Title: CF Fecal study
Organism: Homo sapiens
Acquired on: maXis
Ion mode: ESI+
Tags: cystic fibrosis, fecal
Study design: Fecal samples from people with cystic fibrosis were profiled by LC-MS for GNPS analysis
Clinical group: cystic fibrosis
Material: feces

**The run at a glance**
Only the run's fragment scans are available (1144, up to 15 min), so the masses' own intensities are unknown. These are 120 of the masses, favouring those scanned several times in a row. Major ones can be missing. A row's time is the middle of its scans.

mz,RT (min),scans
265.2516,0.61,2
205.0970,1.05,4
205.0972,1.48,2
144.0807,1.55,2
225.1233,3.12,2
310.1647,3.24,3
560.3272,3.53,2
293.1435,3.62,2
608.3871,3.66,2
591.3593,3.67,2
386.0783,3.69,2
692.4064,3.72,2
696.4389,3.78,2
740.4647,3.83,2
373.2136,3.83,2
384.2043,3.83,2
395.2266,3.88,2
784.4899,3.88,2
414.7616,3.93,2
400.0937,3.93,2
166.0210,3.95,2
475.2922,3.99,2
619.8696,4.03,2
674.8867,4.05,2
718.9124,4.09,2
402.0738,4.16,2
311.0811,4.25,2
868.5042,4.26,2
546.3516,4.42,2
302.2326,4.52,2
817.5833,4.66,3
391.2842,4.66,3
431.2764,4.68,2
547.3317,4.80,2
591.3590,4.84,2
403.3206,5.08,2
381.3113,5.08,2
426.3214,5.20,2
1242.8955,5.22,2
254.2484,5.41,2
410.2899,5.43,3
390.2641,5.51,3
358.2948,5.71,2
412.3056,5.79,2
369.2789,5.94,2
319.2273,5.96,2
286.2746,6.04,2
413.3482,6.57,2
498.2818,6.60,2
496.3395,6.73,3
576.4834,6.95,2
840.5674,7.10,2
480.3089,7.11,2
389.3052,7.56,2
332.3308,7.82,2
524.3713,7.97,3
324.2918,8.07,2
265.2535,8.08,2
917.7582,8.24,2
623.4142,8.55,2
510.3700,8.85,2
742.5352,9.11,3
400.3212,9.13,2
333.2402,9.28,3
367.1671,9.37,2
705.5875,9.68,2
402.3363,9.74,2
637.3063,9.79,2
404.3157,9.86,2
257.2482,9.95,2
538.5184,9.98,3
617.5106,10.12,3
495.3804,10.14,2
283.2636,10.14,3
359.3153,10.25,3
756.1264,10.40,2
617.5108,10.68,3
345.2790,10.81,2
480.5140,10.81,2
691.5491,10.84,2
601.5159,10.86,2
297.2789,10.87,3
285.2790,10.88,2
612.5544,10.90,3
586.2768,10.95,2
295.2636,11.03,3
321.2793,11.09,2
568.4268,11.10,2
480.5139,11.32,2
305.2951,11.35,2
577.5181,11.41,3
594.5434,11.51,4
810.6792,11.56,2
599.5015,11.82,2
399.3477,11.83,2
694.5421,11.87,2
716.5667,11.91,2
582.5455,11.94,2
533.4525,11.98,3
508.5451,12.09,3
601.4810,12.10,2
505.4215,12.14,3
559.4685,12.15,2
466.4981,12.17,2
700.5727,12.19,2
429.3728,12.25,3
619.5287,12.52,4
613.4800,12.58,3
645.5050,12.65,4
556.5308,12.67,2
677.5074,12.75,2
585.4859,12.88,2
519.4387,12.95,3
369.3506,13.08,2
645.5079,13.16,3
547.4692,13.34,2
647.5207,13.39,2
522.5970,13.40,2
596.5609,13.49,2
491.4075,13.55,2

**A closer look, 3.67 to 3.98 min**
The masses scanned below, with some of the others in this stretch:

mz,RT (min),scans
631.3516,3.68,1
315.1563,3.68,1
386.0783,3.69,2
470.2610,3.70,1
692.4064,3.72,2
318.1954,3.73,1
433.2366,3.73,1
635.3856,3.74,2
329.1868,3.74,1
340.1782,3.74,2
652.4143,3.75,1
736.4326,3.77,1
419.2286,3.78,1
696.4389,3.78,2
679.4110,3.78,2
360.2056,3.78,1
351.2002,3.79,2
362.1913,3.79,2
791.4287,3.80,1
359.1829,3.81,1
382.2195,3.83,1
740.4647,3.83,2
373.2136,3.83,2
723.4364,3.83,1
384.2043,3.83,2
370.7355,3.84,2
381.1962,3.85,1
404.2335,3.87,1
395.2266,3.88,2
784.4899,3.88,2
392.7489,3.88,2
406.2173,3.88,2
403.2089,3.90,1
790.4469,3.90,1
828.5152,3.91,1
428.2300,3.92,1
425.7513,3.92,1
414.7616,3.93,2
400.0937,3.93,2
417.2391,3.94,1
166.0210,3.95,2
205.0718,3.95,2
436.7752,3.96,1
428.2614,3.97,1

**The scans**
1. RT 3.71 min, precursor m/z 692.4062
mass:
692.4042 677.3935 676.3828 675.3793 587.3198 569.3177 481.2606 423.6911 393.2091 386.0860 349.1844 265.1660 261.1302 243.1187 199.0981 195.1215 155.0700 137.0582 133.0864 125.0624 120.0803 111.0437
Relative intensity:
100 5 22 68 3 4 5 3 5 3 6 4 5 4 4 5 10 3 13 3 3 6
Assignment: Ion C30H62NO16+, likely [M+NH4]+ of C30H58O16; structure open. Confidence 0.84.
Structure candidates for C30H58O16 [M+NH4]+, most likely first: OCCOCCOCCOCCOCCOCCOC1COC2C(OCCOCCOCCOCCOCCOCCO)COC12 (in silico): 0.08; O=C(O)CCCCC(=O)OCCOCCOCCOCCOCCOCCOCCOCCOCCOCCOCCOCCO: 0.04; O=C(CCCCC(=O)OCCOCCOCCOCCOCCOCCO)OCCOCCOCCOCCOCCOCCO (in silico): 0.03; something else: 0.85
Peak assignments: 692.4042 = precursor; 675.3793 = C30H59O16+ (loss of NH3); 349.1844 = C16H29O8+; 265.1660 = C12H25O6+; 195.1215 = C8H19O5+; 155.0700 = C8H11O3+; 133.0864 = C6H13O3+; 111.0437 = C6H7O2+

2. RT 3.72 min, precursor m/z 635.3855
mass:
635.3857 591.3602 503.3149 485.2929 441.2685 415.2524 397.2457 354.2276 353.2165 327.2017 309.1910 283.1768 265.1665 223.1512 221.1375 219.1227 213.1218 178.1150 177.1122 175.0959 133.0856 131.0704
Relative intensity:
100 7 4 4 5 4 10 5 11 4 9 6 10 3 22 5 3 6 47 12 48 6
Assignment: [M+H]+ of C28H58O15; best candidate, uncertain: HO-PEG14-OH, OCCOCCOCCOCCOCCOCCOCCOCCOCCOCCOCCOCCOCCOCCO. Confidence 0.55.
Structure candidates for C28H58O15 [M+H]+, most likely first: HO-PEG14-OH, OCCOCCOCCOCCOCCOCCOCCOCCOCCOCCOCCOCCOCCOCCO: 0.55; something else: 0.45
Peak assignments: 635.3857 = precursor; 591.3602 = C26H55O14+ (loss of C2H4O); 485.2929 = C22H45O11+ (loss of C6H14O4); 441.2685 = C20H41O10+ (loss of C8H18O5); 415.2524 = C18H39O10+; 397.2457 = C18H37O9+; 353.2165 = C16H33O8+; 327.2017 = C14H31O8+; 309.1910 = C14H29O7+; 283.1768 = C12H27O7+; 265.1665 = C12H25O6+; 221.1375 = C10H21O5+; 219.1227 = C10H19O5+; 177.1122 = C8H17O4+; 175.0959 = C8H15O4+; 133.0856 = C6H13O3+; 131.0704 = C6H11O3+

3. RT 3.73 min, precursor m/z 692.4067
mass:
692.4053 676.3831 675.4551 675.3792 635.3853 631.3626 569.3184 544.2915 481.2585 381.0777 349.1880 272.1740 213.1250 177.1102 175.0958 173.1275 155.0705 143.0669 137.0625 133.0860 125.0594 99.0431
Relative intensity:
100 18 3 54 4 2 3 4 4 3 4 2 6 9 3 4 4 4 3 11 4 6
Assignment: Ion C30H62NO16+, likely [M+NH4]+ of C30H58O16; structure open. Confidence 0.83.
Structure candidates for C30H58O16 [M+NH4]+, most likely first: OCCOCCOCCOCCOCCOCCOC1COC2C(OCCOCCOCCOCCOCCOCCO)COC12 (in silico): 0.08; O=C(O)CCCCC(=O)OCCOCCOCCOCCOCCOCCOCCOCCOCCOCCOCCOCCO: 0.04; O=C(CCCCC(=O)OCCOCCOCCOCCOCCOCCO)OCCOCCOCCOCCOCCOCCO (in silico): 0.03; something else: 0.85
Peak assignments: 692.4053 = precursor; 675.3792 = C30H59O16+ (loss of NH3); 635.3853 = C28H59O15+ (loss of C2H3NO); 175.0958 = C8H15O4+; 155.0705 = C8H11O3+; 133.0860 = C6H13O3+; 125.0594 = C7H9O2+; 99.0431 = C5H7O2+

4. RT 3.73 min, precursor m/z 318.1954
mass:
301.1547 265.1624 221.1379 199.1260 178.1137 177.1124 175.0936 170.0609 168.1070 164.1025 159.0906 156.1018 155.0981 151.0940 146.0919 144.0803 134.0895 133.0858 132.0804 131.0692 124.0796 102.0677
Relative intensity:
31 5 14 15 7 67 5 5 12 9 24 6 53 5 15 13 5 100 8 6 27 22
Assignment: Small ions: 144.0803 C10H10N+, 132.0804 C9H10N+. Formula: undetermined. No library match.

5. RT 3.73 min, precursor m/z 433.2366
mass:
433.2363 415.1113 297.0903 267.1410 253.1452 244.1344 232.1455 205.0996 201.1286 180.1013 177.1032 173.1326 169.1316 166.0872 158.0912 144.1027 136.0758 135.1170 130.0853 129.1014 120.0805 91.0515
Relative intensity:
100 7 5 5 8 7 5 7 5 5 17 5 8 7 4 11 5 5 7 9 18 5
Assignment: Small ions: 173.1326 C13H17+, 144.1027 C7H14NO2+, 135.1170 C10H15+, 120.0805 C8H10N+. Formula: undetermined. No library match.

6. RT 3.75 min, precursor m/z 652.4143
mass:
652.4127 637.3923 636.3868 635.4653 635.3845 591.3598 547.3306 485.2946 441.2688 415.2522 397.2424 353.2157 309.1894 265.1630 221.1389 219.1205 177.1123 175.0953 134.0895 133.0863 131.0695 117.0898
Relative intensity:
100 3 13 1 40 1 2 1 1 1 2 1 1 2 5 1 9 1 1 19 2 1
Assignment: Comes out with scan 2, and together they fit one molecule, C28H58O15, as [M+H]+ there and [M+NH4]+ here. [M+NH4]+ of C28H58O15, probably HO-PEG14-OH, OCCOCCOCCOCCOCCOCCOCCOCCOCCOCCOCCOCCOCCOCCO. Confidence 0.81. Class: Organooxygen compounds.
Structure candidates for C28H58O15 [M+NH4]+, most likely first: HO-PEG14-OH, OCCOCCOCCOCCOCCOCCOCCOCCOCCOCCOCCOCCOCCOCCO: 0.81; something else: 0.19
Peak assignments: 652.4127 = precursor; 635.3845 = C28H59O15+ (loss of NH3); 547.3306 = C24H51O13+ (loss of C4H11NO2); 265.1630 = C12H25O6+; 221.1389 = C10H21O5+; 177.1123 = C8H17O4+; 133.0863 = C6H13O3+

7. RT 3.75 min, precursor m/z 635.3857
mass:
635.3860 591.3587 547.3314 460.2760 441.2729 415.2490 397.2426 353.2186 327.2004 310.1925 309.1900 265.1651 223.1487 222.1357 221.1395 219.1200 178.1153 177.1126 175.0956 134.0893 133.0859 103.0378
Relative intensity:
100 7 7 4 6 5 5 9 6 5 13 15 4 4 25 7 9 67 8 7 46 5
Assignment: Elutes with scan 6, and together they fit one molecule, C28H58O15, as [M+NH4]+ there and [M+H]+ here. [M+H]+ of C28H58O15, probably HO-PEG14-OH, OCCOCCOCCOCCOCCOCCOCCOCCOCCOCCOCCOCCOCCOCCO. Confidence 0.85. Class: Organooxygen compounds.
Structure candidates for C28H58O15 [M+H]+, most likely first: HO-PEG14-OH, OCCOCCOCCOCCOCCOCCOCCOCCOCCOCCOCCOCCOCCOCCO: 0.85; something else: 0.15
Peak assignments: 635.3860 = precursor; 591.3587 = C26H55O14+ (loss of C2H4O); 547.3314 = C24H51O13+ (loss of C4H8O2); 397.2426 = C18H37O9+; 353.2186 = C16H33O8+; 327.2004 = C14H31O8+; 309.1900 = C14H29O7+; 265.1651 = C12H25O6+; 223.1487 = C17H19+; 221.1395 = C10H21O5+; 177.1126 = C8H17O4+; 175.0956 = C8H15O4+; 133.0859 = C6H13O3+; 103.0378 = C4H7O3+

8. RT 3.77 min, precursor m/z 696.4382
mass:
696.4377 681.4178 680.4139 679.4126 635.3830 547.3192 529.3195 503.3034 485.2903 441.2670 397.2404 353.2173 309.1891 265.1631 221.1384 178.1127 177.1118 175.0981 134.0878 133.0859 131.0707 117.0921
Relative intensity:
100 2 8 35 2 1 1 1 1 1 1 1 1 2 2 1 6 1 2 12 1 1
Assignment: [M+NH4]+ of C30H62O16; best candidate, uncertain: HO-PEG15-OH, OCCOCCOCCOCCOCCOCCOCCOCCOCCOCCOCCOCCOCCOCCOCCO. Confidence 0.60.
Structure candidates for C30H62O16 [M+NH4]+, most likely first: HO-PEG15-OH, OCCOCCOCCOCCOCCOCCOCCOCCOCCOCCOCCOCCOCCOCCOCCO: 0.60; CCOC(O)COCCOCCOCCOCCOCCOCCOCCOCCOCCOCCOCCOCCOCCO: 0.03; something else: 0.37
Peak assignments: 696.4377 = precursor; 679.4126 = C30H63O16+ (loss of NH3); 635.3830 = C28H59O15+ (loss of C2H7NO); 265.1631 = C12H25O6+; 221.1384 = C10H21O5+; 177.1118 = C8H17O4+; 133.0859 = C6H13O3+; 117.0921 = C6H13O2+

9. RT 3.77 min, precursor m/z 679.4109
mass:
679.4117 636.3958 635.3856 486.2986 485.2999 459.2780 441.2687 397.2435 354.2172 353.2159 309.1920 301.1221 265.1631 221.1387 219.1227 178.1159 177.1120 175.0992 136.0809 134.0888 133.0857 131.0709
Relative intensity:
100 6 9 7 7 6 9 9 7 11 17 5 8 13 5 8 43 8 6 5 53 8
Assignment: Elutes with scan 8, and the two masses fit one molecule, C30H62O16, as [M+NH4]+ there and [M+H]+ here. [M+H]+ of C30H62O16; best candidate, uncertain: HO-PEG15-OH, OCCOCCOCCOCCOCCOCCOCCOCCOCCOCCOCCOCCOCCOCCOCCO. Confidence 0.56.
Structure candidates for C30H62O16 [M+H]+, most likely first: HO-PEG15-OH, OCCOCCOCCOCCOCCOCCOCCOCCOCCOCCOCCOCCOCCOCCOCCO: 0.56; something else: 0.44
Peak assignments: 679.4117 = precursor; 635.3856 = C28H59O15+ (loss of C2H4O); 459.2780 = C20H43O11+; 441.2687 = C20H41O10+; 397.2435 = C18H37O9+; 354.2172 = C23H30O3+•; 353.2159 = C16H33O8+; 309.1920 = C14H29O7+; 301.1221 = C21H17O2+; 265.1631 = C12H25O6+; 221.1387 = C10H21O5+; 219.1227 = C10H19O5+; 177.1120 = C8H17O4+; 133.0857 = C6H13O3+; 131.0709 = C6H11O3+

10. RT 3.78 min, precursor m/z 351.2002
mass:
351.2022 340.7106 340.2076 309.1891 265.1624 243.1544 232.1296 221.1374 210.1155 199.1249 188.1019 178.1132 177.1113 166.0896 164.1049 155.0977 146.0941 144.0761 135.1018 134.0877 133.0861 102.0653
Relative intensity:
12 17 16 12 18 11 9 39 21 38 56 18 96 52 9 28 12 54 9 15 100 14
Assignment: Mass differences fit C2H2O to 309.1891. Small ions: 144.0761 C5H10N3O2+, 135.1018 C6H15O3+, 102.0653 C3H8N3O+. Formula: undetermined. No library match.

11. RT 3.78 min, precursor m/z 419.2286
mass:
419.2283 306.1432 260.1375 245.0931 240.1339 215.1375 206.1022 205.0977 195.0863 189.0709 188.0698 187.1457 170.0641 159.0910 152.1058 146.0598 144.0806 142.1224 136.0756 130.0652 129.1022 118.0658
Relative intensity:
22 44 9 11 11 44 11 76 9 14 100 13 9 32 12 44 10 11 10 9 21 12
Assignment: Ion C21H31N4O5+, likely [M+H]+ of C21H30N4O5; structure open. Confidence 0.96.
Structure candidates for C21H30N4O5 [M+H]+, most likely first: CCC(C)C(N)C(=O)NC(C(=O)NC(Cc1c[nH]c2ccccc12)C(=O)O)C(C)O: 0.07; CC(C)CC(N)C(=O)NC(C(=O)NC(Cc1c[nH]c2ccccc12)C(=O)O)C(C)O: 0.04; something else: 0.89
Peak assignments: 419.2283 = precursor; 306.1432 = C15H20N3O4+ (loss of C6H11NO); 260.1375 = C14H18N3O2+ (loss of C7H13NO3); 245.0931 = C13H13N2O3+ (loss of C8H18N2O2); 240.1339 = C11H18N3O3+ (loss of C10H13NO2); 215.1375 = C10H19N2O3+; 205.0977 = C11H13N2O2+; 195.0863 = C8H11N4O2+; 188.0698 = C11H10NO2+; 159.0910 = C10H11N2+; 146.0598 = C9H8NO+; 144.0806 = C10H10N+; 142.1224 = C8H16NO+; 136.0756 = C8H10NO+; 130.0652 = C9H8N+; 129.1022 = C6H13N2O+; 118.0658 = C8H8N+

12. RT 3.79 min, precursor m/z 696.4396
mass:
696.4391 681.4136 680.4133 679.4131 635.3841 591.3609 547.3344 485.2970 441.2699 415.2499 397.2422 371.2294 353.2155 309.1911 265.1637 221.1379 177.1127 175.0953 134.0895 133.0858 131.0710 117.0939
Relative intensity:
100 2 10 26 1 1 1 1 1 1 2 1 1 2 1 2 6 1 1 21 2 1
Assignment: [M+NH4]+ of C30H62O16; best candidate, uncertain: HO-PEG15-OH, OCCOCCOCCOCCOCCOCCOCCOCCOCCOCCOCCOCCOCCOCCOCCO. Confidence 0.60.
Structure candidates for C30H62O16 [M+NH4]+, most likely first: HO-PEG15-OH, OCCOCCOCCOCCOCCOCCOCCOCCOCCOCCOCCOCCOCCOCCOCCO: 0.60; CCOC(O)COCCOCCOCCOCCOCCOCCOCCOCCOCCOCCOCCOCCOCCO: 0.03; something else: 0.37
Peak assignments: 696.4391 = precursor; 679.4131 = C30H63O16+ (loss of NH3); 635.3841 = C28H59O15+ (loss of C2H7NO); 353.2155 = C16H33O8+; 309.1911 = C14H29O7+; 265.1637 = C12H25O6+; 221.1379 = C10H21O5+; 177.1127 = C8H17O4+; 175.0953 = C8H15O4+; 133.0858 = C6H13O3+; 131.0710 = C6H11O3+

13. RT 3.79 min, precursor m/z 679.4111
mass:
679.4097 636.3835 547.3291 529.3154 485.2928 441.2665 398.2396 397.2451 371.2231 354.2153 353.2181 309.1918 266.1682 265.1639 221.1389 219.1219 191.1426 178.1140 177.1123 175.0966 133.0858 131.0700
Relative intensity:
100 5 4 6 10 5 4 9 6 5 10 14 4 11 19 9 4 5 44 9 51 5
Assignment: Elutes with scan 8, and together they fit one molecule, C30H62O16, as [M+NH4]+ there and [M+H]+ here. [M+H]+ of C30H62O16; best candidate, uncertain: HO-PEG15-OH, OCCOCCOCCOCCOCCOCCOCCOCCOCCOCCOCCOCCOCCOCCOCCO. Confidence 0.56.
Structure candidates for C30H62O16 [M+H]+, most likely first: HO-PEG15-OH, OCCOCCOCCOCCOCCOCCOCCOCCOCCOCCOCCOCCOCCOCCOCCO: 0.56; something else: 0.44
Peak assignments: 679.4097 = precursor; 547.3291 = C24H51O13+ (loss of C6H12O3); 485.2928 = C22H45O11+ (loss of C8H18O5); 441.2665 = C20H41O10+; 397.2451 = C18H37O9+; 371.2231 = C23H31O4+; 353.2181 = C16H33O8+; 309.1918 = C14H29O7+; 265.1639 = C12H25O6+; 221.1389 = C10H21O5+; 219.1219 = C10H19O5+; 191.1426 = C13H19O+; 177.1123 = C8H17O4+; 175.0966 = C8H15O4+; 133.0858 = C6H13O3+; 131.0700 = C6H11O3+

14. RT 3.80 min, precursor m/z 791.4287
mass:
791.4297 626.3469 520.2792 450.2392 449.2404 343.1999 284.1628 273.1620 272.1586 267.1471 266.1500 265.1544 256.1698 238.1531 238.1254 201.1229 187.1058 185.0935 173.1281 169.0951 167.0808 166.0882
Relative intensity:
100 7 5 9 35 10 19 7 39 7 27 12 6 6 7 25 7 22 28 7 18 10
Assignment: Tentatively CC(NC(=O)C(NC(=O)C(N)C(C)O)C(C)C)C(=O)NC(C)C(=O)N1CCCC1C(=O)NC(CO)C(=O)NC(C(=O)NC(Cc1ccccc1)C(=O)O)C(C)C or a related isomer (C37H58N8O11, [M+H]+). Confidence 0.51.
Structure candidates for C37H58N8O11 [M+H]+, most likely first: CC(NC(=O)C(NC(=O)C(N)C(C)O)C(C)C)C(=O)NC(C)C(=O)N1CCCC1C(=O)NC(CO)C(=O)NC(C(=O)NC(Cc1ccccc1)C(=O)O)C(C)C: 0.41; CC(C)CC(NC(=O)C(N)CO)C(=O)NC(C)C(=O)NC(C)C(=O)N1CCCC1C(=O)NC(CO)C(=O)NC(C(=O)NC(Cc1ccccc1)C(=O)O)C(C)C (in silico): 0.04; something else: 0.55
Peak assignments: 791.4297 = precursor; 266.1500 = C13H20N3O3+; 265.1544 = C14H21N2O3+; 256.1698 = C17H22NO+; 201.1229 = C9H17N2O3+; 185.0935 = C11H11N3+•; 173.1281 = C8H17N2O2+; 167.0808 = C8H11N2O2+

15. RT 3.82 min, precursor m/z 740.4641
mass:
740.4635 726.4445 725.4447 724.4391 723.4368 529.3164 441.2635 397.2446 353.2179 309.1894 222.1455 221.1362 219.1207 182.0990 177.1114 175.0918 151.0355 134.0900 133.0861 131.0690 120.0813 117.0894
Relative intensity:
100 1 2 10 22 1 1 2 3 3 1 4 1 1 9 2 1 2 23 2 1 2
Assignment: [M+NH4]+ of C32H66O17; best candidate, uncertain: HO-PEG16-OH, OCCOCCOCCOCCOCCOCCOCCOCCOCCOCCOCCOCCOCCOCCOCCOCCO. Confidence 0.52.
Structure candidates for C32H66O17 [M+NH4]+, most likely first: HO-PEG16-OH, OCCOCCOCCOCCOCCOCCOCCOCCOCCOCCOCCOCCOCCOCCOCCOCCO: 0.52; something else: 0.48
Peak assignments: 740.4635 = precursor; 723.4368 = C32H67O17+ (loss of NH3); 397.2446 = C18H37O9+; 353.2179 = C16H33O8+; 309.1894 = C14H29O7+; 177.1114 = C8H17O4+; 133.0861 = C6H13O3+; 131.0690 = C6H11O3+

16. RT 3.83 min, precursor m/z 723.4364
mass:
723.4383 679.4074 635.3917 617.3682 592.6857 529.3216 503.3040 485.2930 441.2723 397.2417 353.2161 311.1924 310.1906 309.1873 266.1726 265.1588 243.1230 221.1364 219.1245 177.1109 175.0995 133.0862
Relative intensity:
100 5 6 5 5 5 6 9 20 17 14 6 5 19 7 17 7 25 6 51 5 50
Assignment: Appears at about the same time as scan 15, and together they fit one molecule, C32H66O17, as [M+NH4]+ there and [M+H]+ here. [M+H]+ of C32H66O17; best candidate, uncertain: HO-PEG16-OH, OCCOCCOCCOCCOCCOCCOCCOCCOCCOCCOCCOCCOCCOCCOCCOCCO. Confidence 0.51.
Structure candidates for C32H66O17 [M+H]+, most likely first: HO-PEG16-OH, OCCOCCOCCOCCOCCOCCOCCOCCOCCOCCOCCOCCOCCOCCOCCOCCO: 0.51; something else: 0.49
Peak assignments: 723.4383 = precursor; 679.4074 = C30H63O16+ (loss of C2H4O); 529.3216 = C24H49O12+ (loss of C8H18O5); 503.3040 = C22H47O12+; 485.2930 = C22H45O11+; 441.2723 = C20H41O10+; 397.2417 = C18H37O9+; 353.2161 = C16H33O8+; 265.1588 = C19H21O+; 243.1230 = C12H19O5+; 177.1109 = C8H17O4+; 133.0862 = C6H13O3+

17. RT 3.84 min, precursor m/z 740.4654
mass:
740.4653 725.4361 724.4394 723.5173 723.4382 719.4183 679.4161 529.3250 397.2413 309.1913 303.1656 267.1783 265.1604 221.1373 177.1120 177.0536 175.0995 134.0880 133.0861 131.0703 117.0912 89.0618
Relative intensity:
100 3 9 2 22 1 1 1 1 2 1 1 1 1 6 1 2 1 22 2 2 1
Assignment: [M+NH4]+ of C32H66O17; best candidate, uncertain: HO-PEG16-OH, OCCOCCOCCOCCOCCOCCOCCOCCOCCOCCOCCOCCOCCOCCOCCOCCO. Confidence 0.53.
Structure candidates for C32H66O17 [M+NH4]+, most likely first: HO-PEG16-OH, OCCOCCOCCOCCOCCOCCOCCOCCOCCOCCOCCOCCOCCOCCOCCOCCO: 0.53; something else: 0.47
Peak assignments: 740.4653 = precursor; 723.4382 = C32H67O17+ (loss of NH3); 397.2413 = C18H37O9+; 309.1913 = C14H29O7+; 267.1783 = C12H27O6+; 265.1604 = C19H21O+; 221.1373 = C10H21O5+; 177.1120 = C8H17O4+; 133.0861 = C6H13O3+; 131.0703 = C6H11O3+; 117.0912 = C6H13O2+

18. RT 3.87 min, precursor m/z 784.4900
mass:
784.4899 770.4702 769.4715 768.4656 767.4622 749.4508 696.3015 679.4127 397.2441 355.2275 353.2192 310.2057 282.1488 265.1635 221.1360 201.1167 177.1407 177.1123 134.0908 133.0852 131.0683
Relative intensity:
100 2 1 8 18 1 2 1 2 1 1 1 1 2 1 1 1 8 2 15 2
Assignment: [M+NH4]+ of C34H70O18; best candidate, uncertain: HO-PEG17-OH, OCCOCCOCCOCCOCCOCCOCCOCCOCCOCCOCCOCCOCCOCCOCCOCCOCCO. Confidence 0.52. Class: Organooxygen compounds.
Structure candidates for C34H70O18 [M+NH4]+, most likely first: HO-PEG17-OH, OCCOCCOCCOCCOCCOCCOCCOCCOCCOCCOCCOCCOCCOCCOCCOCCOCCO: 0.52; something else: 0.48
Peak assignments: 784.4899 = precursor; 767.4622 = C34H71O18+ (loss of NH3); 749.4508 = C34H69O17+ (loss of H2O + NH3); 679.4127 = C30H63O16+ (loss of C4H11NO2); 397.2441 = C18H37O9+; 355.2275 = C23H31O3+; 282.1488 = C18H20NO2+; 265.1635 = C12H25O6+; 177.1123 = C8H17O4+; 133.0852 = C6H13O3+

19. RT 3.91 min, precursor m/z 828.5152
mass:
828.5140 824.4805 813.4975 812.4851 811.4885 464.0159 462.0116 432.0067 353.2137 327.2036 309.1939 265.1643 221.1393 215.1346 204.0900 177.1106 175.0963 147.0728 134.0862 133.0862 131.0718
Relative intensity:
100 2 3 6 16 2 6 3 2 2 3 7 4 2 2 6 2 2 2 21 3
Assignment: Ion formula probably C36H78NO19+. Confidence 0.61.
Peak assignments: 828.5140 = precursor; 812.4851 = C35H74NO19+ (loss of CH4); 811.4885 = C36H75O19+ (loss of NH3); 353.2137 = C26H27N+•; 309.1939 = C17H27NO4+•; 265.1643 = C12H25O6+; 221.1393 = C10H21O5+; 175.0963 = C8H15O4+; 133.0862 = C6H13O3+

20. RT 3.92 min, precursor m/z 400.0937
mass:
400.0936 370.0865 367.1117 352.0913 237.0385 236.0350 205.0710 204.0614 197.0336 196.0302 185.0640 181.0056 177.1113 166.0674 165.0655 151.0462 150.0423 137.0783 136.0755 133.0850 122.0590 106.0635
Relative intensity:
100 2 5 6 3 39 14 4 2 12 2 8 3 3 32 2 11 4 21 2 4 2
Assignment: Mass differences fit CH4S to 352.0913. Formula candidates: C17H17F3N3O3S+, score 0.46. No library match.

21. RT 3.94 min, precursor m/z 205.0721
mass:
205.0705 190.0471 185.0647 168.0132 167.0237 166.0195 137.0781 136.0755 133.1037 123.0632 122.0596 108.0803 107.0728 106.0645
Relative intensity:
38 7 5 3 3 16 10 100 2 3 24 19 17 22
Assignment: Small ions: 108.0803 C7H10N+. Formula candidates: C9H9N4O2+, score 0.40. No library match.

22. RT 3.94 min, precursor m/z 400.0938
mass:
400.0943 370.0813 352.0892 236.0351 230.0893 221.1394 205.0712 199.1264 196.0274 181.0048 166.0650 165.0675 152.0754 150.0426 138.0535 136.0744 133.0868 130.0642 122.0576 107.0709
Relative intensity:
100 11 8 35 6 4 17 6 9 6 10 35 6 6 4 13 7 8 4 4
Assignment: Mass differences fit CH2O to 370.0813, CH4S to 352.0892. Small ions: 107.0709 C4H11O3+. Formula candidates: C17H19N3NaO5S+, score 0.09. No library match.

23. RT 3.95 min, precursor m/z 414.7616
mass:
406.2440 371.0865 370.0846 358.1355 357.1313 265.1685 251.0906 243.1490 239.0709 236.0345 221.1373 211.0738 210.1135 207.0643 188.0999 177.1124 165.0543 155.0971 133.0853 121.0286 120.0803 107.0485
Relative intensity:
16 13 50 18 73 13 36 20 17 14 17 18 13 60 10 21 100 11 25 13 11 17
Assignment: Small ions: 120.0803 C8H10N+. Formula: undetermined. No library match.

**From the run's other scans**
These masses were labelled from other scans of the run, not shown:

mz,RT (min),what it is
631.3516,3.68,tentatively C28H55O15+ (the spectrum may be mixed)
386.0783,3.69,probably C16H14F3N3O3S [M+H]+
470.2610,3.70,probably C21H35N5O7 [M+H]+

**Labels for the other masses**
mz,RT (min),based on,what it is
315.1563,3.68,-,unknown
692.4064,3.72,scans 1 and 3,"probably C30H58O16 [M+NH4]+, in a PEG-type series, so probably a contaminant"
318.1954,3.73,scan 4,unknown
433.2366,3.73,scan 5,unknown
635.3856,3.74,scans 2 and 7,"likely HO-PEG14-OH, C28H58O15 [M+H]+, usually a lab contaminant"
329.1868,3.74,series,"probably a PEG-type polymer or detergent, in a series 44.026 Da apart in neutral mass"
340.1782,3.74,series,"probably a PEG-type polymer or detergent, in a series 44.026 Da apart in neutral mass"
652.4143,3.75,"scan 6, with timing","probably [M+NH4]+ of the molecule that gives 635.3856 (likely HO-PEG14-OH), usually a lab contaminant"
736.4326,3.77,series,"probably a PEG-type polymer or detergent, in a series 44.026 Da apart in neutral mass"
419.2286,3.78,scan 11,probably C21H30N4O5 [M+H]+
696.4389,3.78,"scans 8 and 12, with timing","probably [M+NH4]+ of the molecule that gives 679.4110 (tentatively HO-PEG15-OH), usually a lab contaminant"
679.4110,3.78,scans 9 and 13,"tentatively HO-PEG15-OH, C30H62O16 [M+H]+, usually a lab contaminant"
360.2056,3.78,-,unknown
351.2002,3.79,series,"probably a PEG-type polymer or detergent, in a series 44.026 Da apart in neutral mass"
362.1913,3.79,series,"probably a PEG-type polymer or detergent, in a series 44.026 Da apart in neutral mass"
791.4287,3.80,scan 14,"tentatively CC(NC(=O)C(NC(=O)C(N)C(C)O)C(C)C)C(=O)NC(C)C(=O)N1CCCC1C(=O)NC(CO)C(=O)NC(C(=O)NC(Cc1ccccc1)C(=O)O)C(C)C or an isomer, C37H58N8O11 [M+H]+"
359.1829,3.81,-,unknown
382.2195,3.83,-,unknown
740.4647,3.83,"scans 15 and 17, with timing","probably [M+NH4]+ of the molecule that gives 723.4364 (tentatively HO-PEG16-OH), usually a lab contaminant"
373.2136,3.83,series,"probably a PEG-type polymer or detergent, in a series 44.026 Da apart in neutral mass"
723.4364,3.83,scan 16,"tentatively HO-PEG16-OH, C32H66O17 [M+H]+, usually a lab contaminant"
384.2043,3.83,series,"probably a PEG-type polymer or detergent, in a series 44.026 Da apart in neutral mass"
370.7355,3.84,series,"probably a PEG-type polymer or detergent, in a series 44.026 Da apart in neutral mass"
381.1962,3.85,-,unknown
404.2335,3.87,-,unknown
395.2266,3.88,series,"probably a PEG-type polymer or detergent, in a series 44.026 Da apart in neutral mass"
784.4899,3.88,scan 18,"tentatively HO-PEG17-OH, C34H70O18 [M+NH4]+, usually a lab contaminant"
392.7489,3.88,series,"probably a PEG-type polymer or detergent, in a series 44.026 Da apart in neutral mass"
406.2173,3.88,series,"probably a PEG-type polymer or detergent, in a series 44.026 Da apart in neutral mass"
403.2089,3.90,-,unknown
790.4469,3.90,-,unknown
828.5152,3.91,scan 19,"tentatively C36H78NO19+, in a PEG-type series, so probably a contaminant"
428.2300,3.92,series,"probably a PEG-type polymer or detergent, in a series 44.026 Da apart in neutral mass"
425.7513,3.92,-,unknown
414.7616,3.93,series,"probably a PEG-type polymer or detergent, in a series 44.026 Da apart in neutral mass"
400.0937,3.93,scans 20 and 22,unknown
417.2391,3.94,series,"probably a PEG-type polymer or detergent, in a series 44.026 Da apart in neutral mass"
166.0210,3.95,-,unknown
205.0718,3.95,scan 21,unknown
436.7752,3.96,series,"probably a PEG-type polymer or detergent, in a series 44.026 Da apart in neutral mass"
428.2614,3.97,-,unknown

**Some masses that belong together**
- At 3.74 min, 2 masses probably come from one molecule, likely HO-PEG14-OH (C28H58O15), usually a lab contaminant: 635.3856 [M+H]+ and 652.4143 [M+NH4]+.
- At 3.78 min, 2 masses probably come from one molecule, tentatively HO-PEG15-OH (C30H62O16), usually a lab contaminant: 679.4110 [M+H]+ and 696.4389 [M+NH4]+.
- At 3.83 min, 2 masses probably come from one molecule, tentatively HO-PEG16-OH (C32H66O17), usually a lab contaminant: 723.4364 [M+H]+ and 740.4647 [M+NH4]+.